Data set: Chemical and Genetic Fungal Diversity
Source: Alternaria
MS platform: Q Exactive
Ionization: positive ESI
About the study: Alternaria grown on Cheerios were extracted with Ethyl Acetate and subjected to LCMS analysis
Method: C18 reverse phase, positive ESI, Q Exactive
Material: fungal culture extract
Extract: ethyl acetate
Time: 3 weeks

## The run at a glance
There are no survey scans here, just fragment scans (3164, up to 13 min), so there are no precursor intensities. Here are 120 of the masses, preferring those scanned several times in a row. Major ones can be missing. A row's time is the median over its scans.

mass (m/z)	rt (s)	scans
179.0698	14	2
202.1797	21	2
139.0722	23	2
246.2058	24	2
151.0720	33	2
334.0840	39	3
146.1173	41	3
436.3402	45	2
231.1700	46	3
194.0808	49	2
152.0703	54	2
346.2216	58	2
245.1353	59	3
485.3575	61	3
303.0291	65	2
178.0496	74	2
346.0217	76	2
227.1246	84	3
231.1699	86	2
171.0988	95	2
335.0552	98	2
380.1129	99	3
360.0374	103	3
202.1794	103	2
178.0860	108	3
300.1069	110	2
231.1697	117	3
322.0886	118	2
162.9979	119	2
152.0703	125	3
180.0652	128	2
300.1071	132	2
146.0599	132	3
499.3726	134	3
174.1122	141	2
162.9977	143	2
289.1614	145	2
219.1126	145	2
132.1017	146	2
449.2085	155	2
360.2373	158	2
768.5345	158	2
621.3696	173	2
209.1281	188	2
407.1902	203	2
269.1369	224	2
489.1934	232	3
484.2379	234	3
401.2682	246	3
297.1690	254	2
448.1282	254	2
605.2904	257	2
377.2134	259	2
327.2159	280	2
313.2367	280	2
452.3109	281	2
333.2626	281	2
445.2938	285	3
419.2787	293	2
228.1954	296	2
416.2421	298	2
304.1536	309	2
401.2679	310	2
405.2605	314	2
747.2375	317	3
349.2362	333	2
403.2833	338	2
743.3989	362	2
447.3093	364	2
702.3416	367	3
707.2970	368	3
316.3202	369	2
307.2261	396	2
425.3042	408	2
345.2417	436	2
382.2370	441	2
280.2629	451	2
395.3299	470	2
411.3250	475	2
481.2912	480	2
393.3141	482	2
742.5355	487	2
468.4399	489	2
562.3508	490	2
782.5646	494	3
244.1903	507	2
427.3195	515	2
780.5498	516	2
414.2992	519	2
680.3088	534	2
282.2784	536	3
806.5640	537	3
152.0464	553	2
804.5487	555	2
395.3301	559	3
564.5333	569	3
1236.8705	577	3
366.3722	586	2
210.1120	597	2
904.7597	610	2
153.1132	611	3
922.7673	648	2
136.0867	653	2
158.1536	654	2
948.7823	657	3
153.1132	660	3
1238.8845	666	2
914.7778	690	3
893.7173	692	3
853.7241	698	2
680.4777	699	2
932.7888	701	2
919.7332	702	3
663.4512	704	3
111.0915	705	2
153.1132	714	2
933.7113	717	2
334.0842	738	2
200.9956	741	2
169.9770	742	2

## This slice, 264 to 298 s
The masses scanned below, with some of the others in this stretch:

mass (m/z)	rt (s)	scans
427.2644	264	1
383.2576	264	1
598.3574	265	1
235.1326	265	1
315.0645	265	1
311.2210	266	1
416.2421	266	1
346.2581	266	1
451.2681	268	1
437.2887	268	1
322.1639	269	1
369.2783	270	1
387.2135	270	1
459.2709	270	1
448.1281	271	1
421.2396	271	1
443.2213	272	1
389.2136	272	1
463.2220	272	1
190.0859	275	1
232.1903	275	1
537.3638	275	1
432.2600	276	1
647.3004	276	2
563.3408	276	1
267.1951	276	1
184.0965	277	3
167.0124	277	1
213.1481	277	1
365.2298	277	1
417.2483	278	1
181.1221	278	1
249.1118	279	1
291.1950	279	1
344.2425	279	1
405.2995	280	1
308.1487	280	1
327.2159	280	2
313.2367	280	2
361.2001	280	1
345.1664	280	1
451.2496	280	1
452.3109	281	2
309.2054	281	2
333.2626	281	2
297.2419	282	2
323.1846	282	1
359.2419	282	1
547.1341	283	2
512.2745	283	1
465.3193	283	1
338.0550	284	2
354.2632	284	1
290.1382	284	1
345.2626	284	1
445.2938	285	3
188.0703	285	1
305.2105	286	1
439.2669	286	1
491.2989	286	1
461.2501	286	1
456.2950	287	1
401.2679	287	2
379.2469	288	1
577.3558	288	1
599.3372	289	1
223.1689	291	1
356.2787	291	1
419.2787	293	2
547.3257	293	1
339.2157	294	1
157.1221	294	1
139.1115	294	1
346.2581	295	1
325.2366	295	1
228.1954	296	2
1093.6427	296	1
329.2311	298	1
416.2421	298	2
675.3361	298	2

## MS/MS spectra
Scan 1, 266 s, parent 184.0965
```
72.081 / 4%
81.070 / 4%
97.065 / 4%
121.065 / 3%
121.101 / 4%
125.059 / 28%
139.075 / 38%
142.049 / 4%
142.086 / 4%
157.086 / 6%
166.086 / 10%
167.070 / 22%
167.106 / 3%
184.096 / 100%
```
Ion C9H14NO3+, likely [M+H]+ of C9H13NO3; structure open.
Chance of each structure for C9H13NO3 [M+H]+: 3-Aipta, CC(=O)C1=C(O)C(C(C)C)NC1=O: 0.15; not listed: 0.85
Assigned peaks: 72.081 = C4H10N+; 81.070 = C6H9+; 97.065 = C6H9O+ (loss of C3H5NO2); 121.065 = C8H9O+ (loss of CH5NO2); 125.059 = C7H9O2+ (loss of C2H5NO); 139.075 = C8H11O2+ (loss of CH3NO); 142.049 = C6H8NO3+ (loss of C3H6); 142.086 = C7H12NO2+ (loss of C2H2O); 157.086 = C8H13O3+ (loss of HCN); 166.086 = C9H12NO2+ (loss of H2O); 167.070 = C9H11O3+ (loss of NH3); 184.096 = precursor

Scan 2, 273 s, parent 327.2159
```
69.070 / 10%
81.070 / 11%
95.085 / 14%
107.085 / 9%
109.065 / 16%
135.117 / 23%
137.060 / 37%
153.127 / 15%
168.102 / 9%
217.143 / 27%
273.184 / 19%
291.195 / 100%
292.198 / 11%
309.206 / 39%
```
The ion is C18H31O5+.
Assigned peaks: 69.070 = C5H9+; 81.070 = C6H9+; 95.085 = C7H11+; 107.085 = C8H11+; 109.065 = C7H9O+; 135.117 = C10H15+; 137.060 = C8H9O2+; 153.127 = C10H17O+; 217.143 = C11H21O4+; 273.184 = C18H25O2+ (loss of 3 H2O); 291.195 = C18H27O3+ (loss of 2 H2O); 309.206 = C18H29O4+ (loss of H2O)

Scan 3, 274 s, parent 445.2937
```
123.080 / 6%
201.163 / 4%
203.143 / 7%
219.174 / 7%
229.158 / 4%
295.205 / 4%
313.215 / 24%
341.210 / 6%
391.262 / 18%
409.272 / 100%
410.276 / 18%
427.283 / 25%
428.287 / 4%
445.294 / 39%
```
The ion is C27H41O5+.
Assigned peaks: 123.080 = C8H11O+; 203.143 = C14H19O+; 219.174 = C15H23O+; 313.215 = C21H29O2+; 341.210 = C22H29O3+; 391.262 = C27H35O2+ (loss of 3 H2O); 409.272 = C27H37O3+ (loss of 2 H2O); 427.283 = C27H39O4+ (loss of H2O); 445.294 = precursor

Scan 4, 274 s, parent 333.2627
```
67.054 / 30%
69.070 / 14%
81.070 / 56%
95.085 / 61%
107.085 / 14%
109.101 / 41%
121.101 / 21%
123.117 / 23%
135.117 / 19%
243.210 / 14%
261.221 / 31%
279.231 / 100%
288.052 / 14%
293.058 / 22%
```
Ion C18H37O5+, likely [M+H]+ of C18H36O5; structure open.
Assigned peaks: 67.054 = C5H7+; 69.070 = C5H9+; 81.070 = C6H9+; 95.085 = C7H11+; 107.085 = C8H11+; 109.101 = C8H13+; 123.117 = C9H15+; 135.117 = C10H15+; 243.210 = C18H27+; 261.221 = C18H29O+; 279.231 = C18H31O2+ (loss of 3 H2O)

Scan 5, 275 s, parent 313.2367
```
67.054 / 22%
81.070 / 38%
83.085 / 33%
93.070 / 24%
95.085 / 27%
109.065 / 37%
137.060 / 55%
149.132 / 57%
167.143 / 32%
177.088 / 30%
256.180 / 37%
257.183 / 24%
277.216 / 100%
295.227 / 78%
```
The ion is C18H33O4+.
Assigned peaks: 67.054 = C5H7+; 81.070 = C6H9+; 83.085 = C6H11+; 93.070 = C7H9+; 95.085 = C7H11+; 109.065 = C7H9O+; 137.060 = C8H9O2+; 149.132 = C11H17+; 167.143 = C11H19O+; 277.216 = C18H29O2+ (loss of 2 H2O); 295.227 = C18H31O3+ (loss of H2O)

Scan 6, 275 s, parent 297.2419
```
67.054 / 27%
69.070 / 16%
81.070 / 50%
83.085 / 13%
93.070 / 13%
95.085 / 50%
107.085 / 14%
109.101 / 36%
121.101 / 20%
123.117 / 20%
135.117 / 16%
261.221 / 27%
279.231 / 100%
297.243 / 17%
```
The ion is C18H33O3+.
Assigned peaks: 67.054 = C5H7+; 69.070 = C5H9+; 81.070 = C6H9+; 83.085 = C6H11+; 93.070 = C7H9+; 95.085 = C7H11+; 107.085 = C8H11+; 109.101 = C8H13+; 123.117 = C9H15+; 135.117 = C10H15+; 261.221 = C18H29O+ (loss of 2 H2O); 279.231 = C18H31O2+ (loss of H2O); 297.243 = precursor

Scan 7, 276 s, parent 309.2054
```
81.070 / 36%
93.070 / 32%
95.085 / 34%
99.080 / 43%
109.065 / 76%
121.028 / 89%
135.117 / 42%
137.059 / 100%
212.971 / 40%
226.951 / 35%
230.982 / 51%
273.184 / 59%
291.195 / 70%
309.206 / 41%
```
The ion is C18H29O4+.
Assigned peaks: 81.070 = C6H9+; 93.070 = C7H9+; 95.085 = C7H11+; 99.080 = C6H11O+; 109.065 = C7H9O+; 121.028 = C7H5O2+; 135.117 = C10H15+; 137.059 = C8H9O2+; 273.184 = C18H25O2+ (loss of 2 H2O); 291.195 = C18H27O3+ (loss of H2O); 309.206 = precursor

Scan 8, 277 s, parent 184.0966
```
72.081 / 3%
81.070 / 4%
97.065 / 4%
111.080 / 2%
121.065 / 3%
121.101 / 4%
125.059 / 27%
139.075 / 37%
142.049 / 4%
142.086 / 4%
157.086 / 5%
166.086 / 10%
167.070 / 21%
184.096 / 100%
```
The ion is C9H14NO3+.
Assigned peaks: 72.081 = C4H10N+; 81.070 = C6H9+; 97.065 = C6H9O+ (loss of C3H5NO2); 111.080 = C7H11O+ (loss of C2H3NO2); 121.065 = C8H9O+ (loss of CH5NO2); 125.059 = C7H9O2+ (loss of C2H5NO); 139.075 = C8H11O2+ (loss of CH3NO); 142.049 = C6H8NO3+ (loss of C3H6); 142.086 = C7H12NO2+ (loss of C2H2O); 157.086 = C8H13O3+ (loss of HCN); 166.086 = C9H12NO2+ (loss of H2O); 167.070 = C9H11O3+ (loss of NH3); 184.096 = precursor

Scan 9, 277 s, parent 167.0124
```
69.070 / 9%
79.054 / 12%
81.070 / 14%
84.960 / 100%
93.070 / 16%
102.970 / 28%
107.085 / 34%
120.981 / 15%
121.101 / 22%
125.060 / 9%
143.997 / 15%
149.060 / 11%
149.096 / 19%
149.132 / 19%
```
Reads as inorganic or metal-containing ion. A better scan would help confirm this.

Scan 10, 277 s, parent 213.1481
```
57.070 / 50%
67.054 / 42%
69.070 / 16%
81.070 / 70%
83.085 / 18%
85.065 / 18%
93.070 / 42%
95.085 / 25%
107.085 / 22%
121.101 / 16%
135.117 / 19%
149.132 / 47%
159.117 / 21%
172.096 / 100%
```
The ion is C12H21O3+.
Assigned peaks: 57.070 = C4H9+; 67.054 = C5H7+; 69.070 = C5H9+; 81.070 = C6H9+; 83.085 = C6H11+; 85.065 = C5H9O+; 93.070 = C7H9+; 95.085 = C7H11+; 107.085 = C8H11+; 135.117 = C10H15+ (loss of C2H6O3); 149.132 = C11H17+ (loss of CH2O2 + H2O); 159.117 = C12H15+ (loss of 3 H2O)

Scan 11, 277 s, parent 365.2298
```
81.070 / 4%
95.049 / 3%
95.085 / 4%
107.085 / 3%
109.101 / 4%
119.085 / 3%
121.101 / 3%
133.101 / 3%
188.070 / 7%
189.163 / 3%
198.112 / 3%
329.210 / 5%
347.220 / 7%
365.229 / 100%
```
Losses from the precursor: H2O to 347.220, 2 H2O to 329.210. By mass alone: 133.101 C10H13+, 119.085 C9H11+, 109.101 C8H13+, 107.085 C8H11+, 95.085 C7H11+, 95.049 C6H7O+, 81.070 C6H9+.

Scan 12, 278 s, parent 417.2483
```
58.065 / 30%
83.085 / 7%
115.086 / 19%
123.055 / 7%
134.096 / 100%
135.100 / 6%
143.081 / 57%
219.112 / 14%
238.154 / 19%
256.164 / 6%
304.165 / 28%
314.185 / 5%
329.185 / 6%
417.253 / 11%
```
Ion C22H33N4O4+, likely [M+H]+ of C22H32N4O4; structure open. Class: Carboxylic acids and derivatives.
Chance of each structure for C22H32N4O4 [M+H]+: CC(C)CC1N=C(O)C(C)N(C)C(=O)CN=C(O)C(Cc2ccccc2)N(C)C1=O: 0.14; CC(C)CC1NC(=O)C(Cc2ccccc2)N(C)C(=O)CNC(=O)C(C)N(C)C1=O (in silico): 0.03; not listed: 0.83
Assigned peaks: 58.065 = C3H8N+; 83.085 = C6H11+; 115.086 = C5H11N2O+; 123.055 = C6H7N2O+; 134.096 = C9H12N+; 143.081 = C6H11N2O2+; 219.112 = C12H15N2O2+; 238.154 = C12H20N3O2+; 256.164 = C12H22N3O3+; 304.165 = C16H22N3O3+; 314.185 = C18H24N3O2+; 329.185 = C19H25N2O3+ (loss of C3H8N2O); 417.253 = precursor

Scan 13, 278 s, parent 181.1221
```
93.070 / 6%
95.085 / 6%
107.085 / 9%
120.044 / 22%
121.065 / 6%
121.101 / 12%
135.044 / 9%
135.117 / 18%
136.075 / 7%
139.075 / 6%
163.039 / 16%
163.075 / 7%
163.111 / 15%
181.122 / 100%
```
The ion is C11H17O2+. A better scan would help confirm this.
Chance of each structure: Dihydroactinidiolide, CC1(C)CCCC2(C)OC(=O)C=C12 as [M+H]+: 0.23; 5-(but-3-en-1-yl)-3-propylfuran-2(5H)-one, C=CCCC1C=C(CCC)C(=O)O1 as [M+H]+: 0.13; 2-(4-hydroxy-4-methylhexyl)-2H-furan-5-one, CCC(C)(O)CCCC1C=CC(=O)O1 as [M+H-H2O]+ (in silico): 0.03; not listed: 0.61
Assigned peaks: 93.070 = C7H9+ (loss of C4H8O2); 95.085 = C7H11+ (loss of C4H6O2); 107.085 = C8H11+ (loss of C3H6O2); 121.065 = C8H9O+ (loss of C3H8O); 135.117 = C10H15+ (loss of CH2O2); 139.075 = C8H11O2+ (loss of C3H6); 163.111 = C11H15O+ (loss of H2O); 181.122 = precursor

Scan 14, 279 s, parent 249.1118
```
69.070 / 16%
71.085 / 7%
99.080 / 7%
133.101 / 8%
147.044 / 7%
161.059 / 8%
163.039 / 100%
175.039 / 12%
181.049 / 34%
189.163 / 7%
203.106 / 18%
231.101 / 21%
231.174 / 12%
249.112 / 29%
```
The ion is C14H17O4+.
Assigned peaks: 69.070 = C5H9+; 71.085 = C5H11+; 99.080 = C6H11O+; 133.101 = C10H13+; 147.044 = C9H7O2+; 161.059 = C10H9O2+ (loss of C4H8O2); 163.039 = C9H7O3+ (loss of C5H10O); 175.039 = C10H7O3+ (loss of C4H10O); 181.049 = C9H9O4+ (loss of C5H8); 203.106 = C13H15O2+ (loss of CH2O2); 231.101 = C14H15O3+ (loss of H2O); 249.112 = precursor

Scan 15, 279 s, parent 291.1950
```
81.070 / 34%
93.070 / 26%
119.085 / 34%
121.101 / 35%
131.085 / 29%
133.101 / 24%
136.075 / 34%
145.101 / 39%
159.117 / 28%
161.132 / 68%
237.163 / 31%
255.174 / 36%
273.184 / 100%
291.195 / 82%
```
The ion is C18H27O3+.
Assigned peaks: 81.070 = C6H9+; 93.070 = C7H9+; 119.085 = C9H11+; 131.085 = C10H11+; 133.101 = C10H13+; 145.101 = C11H13+; 159.117 = C12H15+; 161.132 = C12H17+; 237.163 = C18H21+ (loss of 3 H2O); 255.174 = C18H23O+ (loss of 2 H2O); 273.184 = C18H25O2+ (loss of H2O); 291.195 = precursor

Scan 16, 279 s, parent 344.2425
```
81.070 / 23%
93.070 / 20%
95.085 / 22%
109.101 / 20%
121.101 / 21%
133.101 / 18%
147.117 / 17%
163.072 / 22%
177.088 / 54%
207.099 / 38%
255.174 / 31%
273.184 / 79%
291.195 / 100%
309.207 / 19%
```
Ion C18H34NO5+, likely [M+NH4]+ of C18H30O5; structure open.
Assigned peaks: 81.070 = C6H9+; 93.070 = C7H9+; 95.085 = C7H11+; 109.101 = C8H13+; 133.101 = C10H13+; 147.117 = C11H15+; 255.174 = C18H23O+; 273.184 = C18H25O2+; 291.195 = C18H27O3+ (loss of 2 H2O + NH3)

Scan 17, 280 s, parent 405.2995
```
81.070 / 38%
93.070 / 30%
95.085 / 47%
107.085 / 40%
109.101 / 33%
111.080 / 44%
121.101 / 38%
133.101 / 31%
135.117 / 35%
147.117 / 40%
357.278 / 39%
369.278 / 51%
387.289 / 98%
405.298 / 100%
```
Level 3: related to the [M+H]+ ion of 9-acetyl-17-hydroxy-10,14-dimethyl-20-oxahexacyclo[11.9.0.0<2,10>.0<4,9>.0<14, 19>.0<19,21>]docosane, CC(=O)C12CCCCC1CC1C3CC4OC45CC(O)CCC5(C)C3CCC12C, with +H2O (+18.0106 Da). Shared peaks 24, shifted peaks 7. That gives C25H41O4+. The scaffold is a hypothesis.
Assigned peaks: 81.070 = C6H9+; 93.070 = C7H9+; 95.085 = C7H11+; 107.085 = C8H11+; 109.101 = C8H13+; 111.080 = C7H11O+; 133.101 = C10H13+; 135.117 = C10H15+; 147.117 = C11H15+; 369.278 = C25H37O2+ (loss of 2 H2O); 387.289 = C25H39O3+ (loss of H2O); 405.298 = precursor

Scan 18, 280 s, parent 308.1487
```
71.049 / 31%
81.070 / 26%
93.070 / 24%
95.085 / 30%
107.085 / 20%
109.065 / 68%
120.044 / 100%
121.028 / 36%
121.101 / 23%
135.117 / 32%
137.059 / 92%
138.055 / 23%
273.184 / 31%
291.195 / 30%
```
Ion C16H22NO5+, likely [M+H]+ of C16H21NO5; structure open.
Assigned peaks: 71.049 = C4H7O+; 81.070 = C6H9+; 93.070 = C7H9+; 95.085 = C7H11+; 107.085 = C8H11+; 109.065 = C7H9O+; 120.044 = C7H6NO+; 121.028 = C7H5O2+; 135.117 = C10H15+; 137.059 = C8H9O2+; 138.055 = C7H8NO2+

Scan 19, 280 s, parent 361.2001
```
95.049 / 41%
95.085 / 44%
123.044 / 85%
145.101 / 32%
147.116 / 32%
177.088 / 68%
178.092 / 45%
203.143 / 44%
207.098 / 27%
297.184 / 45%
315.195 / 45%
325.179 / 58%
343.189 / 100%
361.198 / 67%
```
Losses from the precursor: H2O to 343.189, 2 H2O to 325.179, CH2O2 to 315.195, CH2O2 + H2O to 297.184. By mass alone: 147.116 C11H15+, 145.101 C11H13+, 123.044 C7H7O2+, 95.085 C7H11+, 95.049 C6H7O+.

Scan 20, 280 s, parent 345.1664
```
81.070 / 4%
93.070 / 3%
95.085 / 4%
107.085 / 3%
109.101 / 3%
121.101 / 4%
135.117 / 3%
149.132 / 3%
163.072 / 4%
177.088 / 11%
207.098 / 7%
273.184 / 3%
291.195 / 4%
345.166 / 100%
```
Ion C18H26NaO5+, likely [M+Na]+ of C18H26O5; structure open.
Assigned peaks: 81.070 = C6H9+; 93.070 = C7H9+; 95.085 = C7H11+; 107.085 = C8H11+; 109.101 = C8H13+; 135.117 = C10H15+; 149.132 = C11H17+; 163.072 = C8H12NaO2+; 177.088 = C9H14NaO2+; 207.098 = C10H16NaO3+; 345.166 = precursor

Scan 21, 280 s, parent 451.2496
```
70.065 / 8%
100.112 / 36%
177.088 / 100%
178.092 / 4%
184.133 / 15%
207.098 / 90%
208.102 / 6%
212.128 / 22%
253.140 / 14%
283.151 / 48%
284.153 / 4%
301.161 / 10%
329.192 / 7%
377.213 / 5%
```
By mass alone: 100.112 C6H14N+, 70.065 C4H8N+.

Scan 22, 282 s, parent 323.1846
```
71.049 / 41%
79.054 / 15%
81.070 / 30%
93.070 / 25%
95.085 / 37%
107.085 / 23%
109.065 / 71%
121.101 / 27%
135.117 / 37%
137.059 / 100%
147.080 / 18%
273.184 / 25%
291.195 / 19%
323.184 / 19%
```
Elutes with scan 20, and together they fit one molecule, C18H26O5, as [M+Na]+ there and [M+H]+ here. That would make the ion C18H27O5+.
Assigned peaks: 71.049 = C4H7O+; 79.054 = C6H7+; 81.070 = C6H9+; 93.070 = C7H9+; 95.085 = C7H11+; 107.085 = C8H11+; 109.065 = C7H9O+; 135.117 = C10H15+; 137.059 = C8H9O2+; 147.080 = C10H11O+; 323.184 = precursor

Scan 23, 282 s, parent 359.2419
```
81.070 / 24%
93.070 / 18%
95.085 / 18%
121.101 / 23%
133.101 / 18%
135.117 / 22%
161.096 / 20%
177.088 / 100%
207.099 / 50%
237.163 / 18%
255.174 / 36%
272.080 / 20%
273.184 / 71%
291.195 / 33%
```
Best ion formula, uncertain: C19H35O6+.
Assigned peaks: 81.070 = C6H9+; 93.070 = C7H9+; 95.085 = C7H11+; 133.101 = C10H13+; 135.117 = C10H15+; 161.096 = C11H13O+; 255.174 = C18H23O+; 273.184 = C18H25O2+; 291.195 = C18H27O3+

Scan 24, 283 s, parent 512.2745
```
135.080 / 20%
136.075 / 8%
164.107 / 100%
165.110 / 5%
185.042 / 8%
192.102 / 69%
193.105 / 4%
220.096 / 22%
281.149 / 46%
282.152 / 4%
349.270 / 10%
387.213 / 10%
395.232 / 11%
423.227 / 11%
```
Ion C28H38N3O6+, likely [M+H]+ of C28H37N3O6; structure open. Class: Carboxylic acids and derivatives.
Assigned peaks: 135.080 = C9H11O+; 136.075 = C8H10NO+; 164.107 = C10H14NO+; 192.102 = C11H14NO2+; 220.096 = C12H14NO3+; 281.149 = C14H21N2O4+; 395.232 = C24H31N2O3+; 423.227 = C25H31N2O4+ (loss of C3H7NO2)

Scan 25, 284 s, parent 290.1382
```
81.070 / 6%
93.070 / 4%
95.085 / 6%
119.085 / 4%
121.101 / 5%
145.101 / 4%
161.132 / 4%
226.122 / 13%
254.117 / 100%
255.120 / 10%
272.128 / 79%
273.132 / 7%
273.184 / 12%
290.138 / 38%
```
Comes out with scan 18, and the two masses fit one molecule, C16H21NO5, as [M+H]+ there and [M+H-H2O]+ here. The ion is then C16H20NO4+.
Assigned peaks: 81.070 = C6H9+; 93.070 = C7H9+; 95.085 = C7H11+; 119.085 = C9H11+; 145.101 = C11H13+; 161.132 = C12H17+; 226.122 = C15H16NO+ (loss of CH2O2 + H2O); 254.117 = C16H16NO2+ (loss of 2 H2O); 272.128 = C16H18NO3+ (loss of H2O); 290.138 = precursor

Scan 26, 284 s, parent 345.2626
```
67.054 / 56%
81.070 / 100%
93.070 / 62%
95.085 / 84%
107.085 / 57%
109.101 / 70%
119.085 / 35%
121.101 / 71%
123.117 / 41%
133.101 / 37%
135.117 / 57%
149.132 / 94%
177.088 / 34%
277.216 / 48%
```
Ion C19H37O5+, likely [M+H]+ of C19H36O5; structure open. Class: Fatty Acyls.
Assigned peaks: 67.054 = C5H7+; 81.070 = C6H9+; 93.070 = C7H9+; 95.085 = C7H11+; 107.085 = C8H11+; 109.101 = C8H13+; 119.085 = C9H11+; 123.117 = C9H15+; 133.101 = C10H13+; 135.117 = C10H15+; 149.132 = C11H17+; 277.216 = C18H29O2+

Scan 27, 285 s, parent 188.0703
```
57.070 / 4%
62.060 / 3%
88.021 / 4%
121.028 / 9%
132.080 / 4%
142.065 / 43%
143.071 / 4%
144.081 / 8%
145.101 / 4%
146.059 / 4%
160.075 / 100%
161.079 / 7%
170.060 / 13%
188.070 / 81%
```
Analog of Plumbagin (CC1=CC(=O)c2c(O)cccc2C1=O); mass difference -0.9840, +HN -O. 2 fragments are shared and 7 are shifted. Formula C11H9NO2, [M+H]+. The formula is firmer than the structure.
Assigned peaks: 121.028 = C7H5O2+ (loss of C4H5N); 132.080 = C9H10N+ (loss of C2O2); 142.065 = C10H8N+ (loss of CH2O2); 146.059 = C9H8NO+ (loss of C2H2O); 160.075 = C10H10NO+ (loss of CO); 170.060 = C11H8NO+ (loss of H2O); 188.070 = precursor

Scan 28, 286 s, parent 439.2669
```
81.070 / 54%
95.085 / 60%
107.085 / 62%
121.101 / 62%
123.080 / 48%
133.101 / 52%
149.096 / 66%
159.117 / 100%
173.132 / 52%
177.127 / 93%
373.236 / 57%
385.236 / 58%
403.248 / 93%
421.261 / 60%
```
Ion C24H39O7+, likely [M+H]+ of C24H38O7; structure open.
Assigned peaks: 81.070 = C6H9+; 95.085 = C7H11+; 107.085 = C8H11+; 123.080 = C8H11O+; 133.101 = C10H13+; 149.096 = C10H13O+; 159.117 = C12H15+; 173.132 = C13H17+; 177.127 = C12H17O+; 373.236 = C23H33O4+; 385.236 = C24H33O4+ (loss of 3 H2O); 403.248 = C24H35O5+ (loss of 2 H2O)

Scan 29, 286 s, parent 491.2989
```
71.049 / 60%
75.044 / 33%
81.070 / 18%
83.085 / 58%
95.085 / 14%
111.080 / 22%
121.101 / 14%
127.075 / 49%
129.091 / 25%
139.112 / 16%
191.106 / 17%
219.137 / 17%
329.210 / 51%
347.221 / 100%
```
Best ion formula, uncertain: C28H43O7+.
Assigned peaks: 71.049 = C4H7O+; 75.044 = C3H7O2+; 81.070 = C6H9+; 83.085 = C6H11+; 95.085 = C7H11+; 111.080 = C7H11O+; 127.075 = C7H11O2+; 129.091 = C7H13O2+; 139.112 = C9H15O+; 191.106 = C12H15O2+; 219.137 = C14H19O2+; 329.210 = C21H29O3+; 347.221 = C21H31O4+

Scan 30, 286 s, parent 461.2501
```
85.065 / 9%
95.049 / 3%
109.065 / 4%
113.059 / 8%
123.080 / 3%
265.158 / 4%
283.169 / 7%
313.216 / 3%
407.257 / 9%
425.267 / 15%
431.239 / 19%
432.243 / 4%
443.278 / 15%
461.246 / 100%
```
Comes out with scan 28, and the two masses fit one molecule, C24H38O7, as [M+H]+ there and [M+Na]+ here. Without that clue: Losses from the precursor: CH2O to 431.239. By mass alone: 123.080 C8H11O+, 113.059 C6H9O2+, 109.065 C7H9O+, 95.049 C6H7O+, 85.065 C5H9O+.

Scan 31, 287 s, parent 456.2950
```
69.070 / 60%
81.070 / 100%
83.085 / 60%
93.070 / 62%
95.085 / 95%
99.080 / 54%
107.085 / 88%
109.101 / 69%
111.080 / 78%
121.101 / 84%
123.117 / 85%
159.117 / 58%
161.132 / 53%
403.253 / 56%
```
Appears at about the same time as scan 28, and the two masses fit one molecule, C24H38O7, as [M+H]+ there and [M+NH4]+ here. That would make the ion C24H42NO7+.
Assigned peaks: 69.070 = C5H9+; 81.070 = C6H9+; 83.085 = C6H11+; 93.070 = C7H9+; 95.085 = C7H11+; 99.080 = C6H11O+; 107.085 = C8H11+; 109.101 = C8H13+; 111.080 = C7H11O+; 123.117 = C9H15+; 159.117 = C12H15+; 161.132 = C12H17+

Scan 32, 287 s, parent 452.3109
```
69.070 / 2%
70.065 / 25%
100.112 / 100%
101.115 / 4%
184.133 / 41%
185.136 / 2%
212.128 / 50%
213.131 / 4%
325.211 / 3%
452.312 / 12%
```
Ion C24H42N3O5+, likely [M+H]+ of C24H41N3O5; structure open. Class: Peptidomimetics.
Assigned peaks: 70.065 = C4H8N+; 100.112 = C6H14N+; 184.133 = C10H18NO2+; 212.128 = C11H18NO3+; 452.312 = precursor

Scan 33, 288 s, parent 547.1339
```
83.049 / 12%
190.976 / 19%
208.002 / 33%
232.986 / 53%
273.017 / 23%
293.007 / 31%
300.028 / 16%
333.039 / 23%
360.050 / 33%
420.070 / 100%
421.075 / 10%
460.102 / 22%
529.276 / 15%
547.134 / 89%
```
By mass alone: 83.049 C5H7O+.

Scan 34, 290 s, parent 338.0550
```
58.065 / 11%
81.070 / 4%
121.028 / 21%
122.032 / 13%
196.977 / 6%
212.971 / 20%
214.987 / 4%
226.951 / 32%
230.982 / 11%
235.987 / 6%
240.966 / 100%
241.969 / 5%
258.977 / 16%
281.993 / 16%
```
Reads as inorganic or metal-containing ion.

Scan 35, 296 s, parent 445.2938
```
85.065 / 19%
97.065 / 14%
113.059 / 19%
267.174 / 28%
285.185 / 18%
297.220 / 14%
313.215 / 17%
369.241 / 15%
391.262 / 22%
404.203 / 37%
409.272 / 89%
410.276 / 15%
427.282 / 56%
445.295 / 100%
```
Ion C27H41O5+, likely [M+H]+ of C27H40O5; structure open.
Assigned peaks: 85.065 = C5H9O+; 97.065 = C6H9O+; 113.059 = C6H9O2+; 267.174 = C19H23O+; 285.185 = C19H25O2+; 297.220 = C21H29O+; 313.215 = C21H29O2+; 369.241 = C24H33O3+ (loss of C3H8O2); 391.262 = C27H35O2+ (loss of 3 H2O); 409.272 = C27H37O3+ (loss of 2 H2O); 427.282 = C27H39O4+ (loss of H2O); 445.295 = precursor

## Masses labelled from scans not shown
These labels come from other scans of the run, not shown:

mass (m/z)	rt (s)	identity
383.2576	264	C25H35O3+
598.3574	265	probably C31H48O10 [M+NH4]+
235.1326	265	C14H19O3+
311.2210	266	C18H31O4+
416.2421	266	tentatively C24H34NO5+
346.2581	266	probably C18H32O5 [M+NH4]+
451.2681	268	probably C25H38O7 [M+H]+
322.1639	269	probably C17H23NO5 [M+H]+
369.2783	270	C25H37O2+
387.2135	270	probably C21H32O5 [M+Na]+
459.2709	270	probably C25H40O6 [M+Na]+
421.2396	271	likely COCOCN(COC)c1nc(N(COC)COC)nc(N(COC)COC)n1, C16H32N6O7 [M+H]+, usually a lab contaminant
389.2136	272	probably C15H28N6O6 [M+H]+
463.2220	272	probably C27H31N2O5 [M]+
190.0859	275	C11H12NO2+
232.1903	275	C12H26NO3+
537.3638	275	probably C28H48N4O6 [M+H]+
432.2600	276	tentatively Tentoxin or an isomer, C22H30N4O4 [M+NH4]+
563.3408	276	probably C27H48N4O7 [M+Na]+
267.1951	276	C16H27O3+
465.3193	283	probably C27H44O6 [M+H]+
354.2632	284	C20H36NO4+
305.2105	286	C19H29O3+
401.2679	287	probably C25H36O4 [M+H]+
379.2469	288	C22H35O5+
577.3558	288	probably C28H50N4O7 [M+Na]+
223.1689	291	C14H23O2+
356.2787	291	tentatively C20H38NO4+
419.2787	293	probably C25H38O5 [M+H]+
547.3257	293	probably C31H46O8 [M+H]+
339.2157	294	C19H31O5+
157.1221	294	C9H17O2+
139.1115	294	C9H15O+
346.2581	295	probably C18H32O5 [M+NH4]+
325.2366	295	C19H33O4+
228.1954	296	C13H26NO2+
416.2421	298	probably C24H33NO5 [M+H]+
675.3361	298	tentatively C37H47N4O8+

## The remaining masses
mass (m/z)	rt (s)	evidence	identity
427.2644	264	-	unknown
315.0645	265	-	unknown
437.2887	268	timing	probably [M+H]+ of the molecule that gives 459.2709 (C25H40O6)
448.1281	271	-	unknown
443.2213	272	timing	probably [M+Na]+ of the molecule that gives 421.2396 (likely COCOCN(COC)c1nc(N(COC)COC)nc(N(COC)COC)n1), usually a lab contaminant
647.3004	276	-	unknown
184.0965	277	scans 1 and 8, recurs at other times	probably C9H13NO3 [M+H]+ (perhaps background, or a peak's tail)
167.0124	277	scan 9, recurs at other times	probably an inorganic or metal-containing ion (perhaps background, or a peak's tail)
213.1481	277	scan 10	C12H21O3+
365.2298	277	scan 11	unknown
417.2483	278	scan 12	probably C22H32N4O4 [M+H]+
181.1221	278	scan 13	probably C11H17O2+
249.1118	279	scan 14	C14H17O4+
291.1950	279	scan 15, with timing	probably [M+H-2H2O]+ of the molecule that gives 344.2425 (C18H30O5)
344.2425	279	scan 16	probably C18H30O5 [M+NH4]+
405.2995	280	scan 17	C25H41O4+
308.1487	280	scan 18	probably C16H21NO5 [M+H]+
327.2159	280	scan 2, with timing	probably [M+H]+ of the molecule that gives 344.2425 (C18H30O5)
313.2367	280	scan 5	C18H33O4+
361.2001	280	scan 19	unknown
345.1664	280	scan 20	probably C18H26O5 [M+Na]+
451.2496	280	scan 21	unknown
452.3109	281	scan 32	probably C24H41N3O5 [M+H]+
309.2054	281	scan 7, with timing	probably [M+H-H2O]+ of the molecule that gives 344.2425 (C18H30O5)
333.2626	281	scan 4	probably C18H36O5 [M+H]+
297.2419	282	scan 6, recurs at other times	C18H33O3+ (perhaps background, or a peak's tail)
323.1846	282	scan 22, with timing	probably [M+H]+ of the molecule that gives 345.1664 (C18H26O5)
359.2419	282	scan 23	tentatively C19H35O6+
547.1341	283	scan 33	unknown
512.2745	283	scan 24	probably C28H37N3O6 [M+H]+
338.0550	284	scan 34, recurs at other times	probably an inorganic or metal-containing ion (perhaps background, or a peak's tail)
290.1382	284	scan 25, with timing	probably [M+H-H2O]+ of the molecule that gives 308.1487 (C16H21NO5)
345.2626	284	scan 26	probably C19H36O5 [M+H]+
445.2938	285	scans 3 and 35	probably C27H40O5 [M+H]+
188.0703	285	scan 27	probably C11H9NO2 [M+H]+
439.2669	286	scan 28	probably C24H38O7 [M+H]+
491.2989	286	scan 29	tentatively C28H43O7+
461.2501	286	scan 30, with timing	probably [M+Na]+ of the molecule that gives 439.2669 (C24H38O7)
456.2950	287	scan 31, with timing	probably [M+NH4]+ of the molecule that gives 439.2669 (C24H38O7)
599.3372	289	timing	probably [M+2Na-H]+ of the molecule that gives 577.3558 (C28H50N4O7)
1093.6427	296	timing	probably [2M+H]+ of the molecule that gives 547.3257 (C31H46O8)
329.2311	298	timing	probably [M+H]+ of the molecule that gives 346.2581 (C18H32O5)

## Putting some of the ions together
- At 270 s, 2 masses probably come from one molecule, C25H40O6: 459.2709 [M+Na]+ and 437.2887 [M+H]+.
- At 271 s, 2 masses probably come from one molecule, likely COCOCN(COC)c1nc(N(COC)COC)nc(N(COC)COC)n1 (C16H32N6O7), usually a lab contaminant: 421.2396 [M+H]+ and 443.2213 [M+Na]+.
- At 279 s, 4 masses probably come from one molecule, C18H30O5: 344.2425 [M+NH4]+, 327.2159 [M+H]+, 309.2054 [M+H-H2O]+ and 291.1950 [M+H-2H2O]+.
- At 280 s, 2 masses probably come from one molecule, C16H21NO5: 308.1487 [M+H]+ and 290.1382 [M+H-H2O]+.
- At 280 s, 2 masses probably come from one molecule, C18H26O5: 345.1664 [M+Na]+ and 323.1846 [M+H]+.
- At 286 s, 3 masses probably come from one molecule, C24H38O7: 439.2669 [M+H]+, 461.2501 [M+Na]+ and 456.2950 [M+NH4]+.
- At 288 s, 2 masses probably come from one molecule, C28H50N4O7: 577.3558 [M+Na]+ and 599.3372 [M+2Na-H]+.
- At 293 s, 2 masses probably come from one molecule, C31H46O8: 547.3257 [M+H]+ and 1093.6427 [2M+H]+.
- At 295 s, 2 masses probably come from one molecule, C18H32O5: 346.2581 [M+NH4]+ and 329.2311 [M+H]+.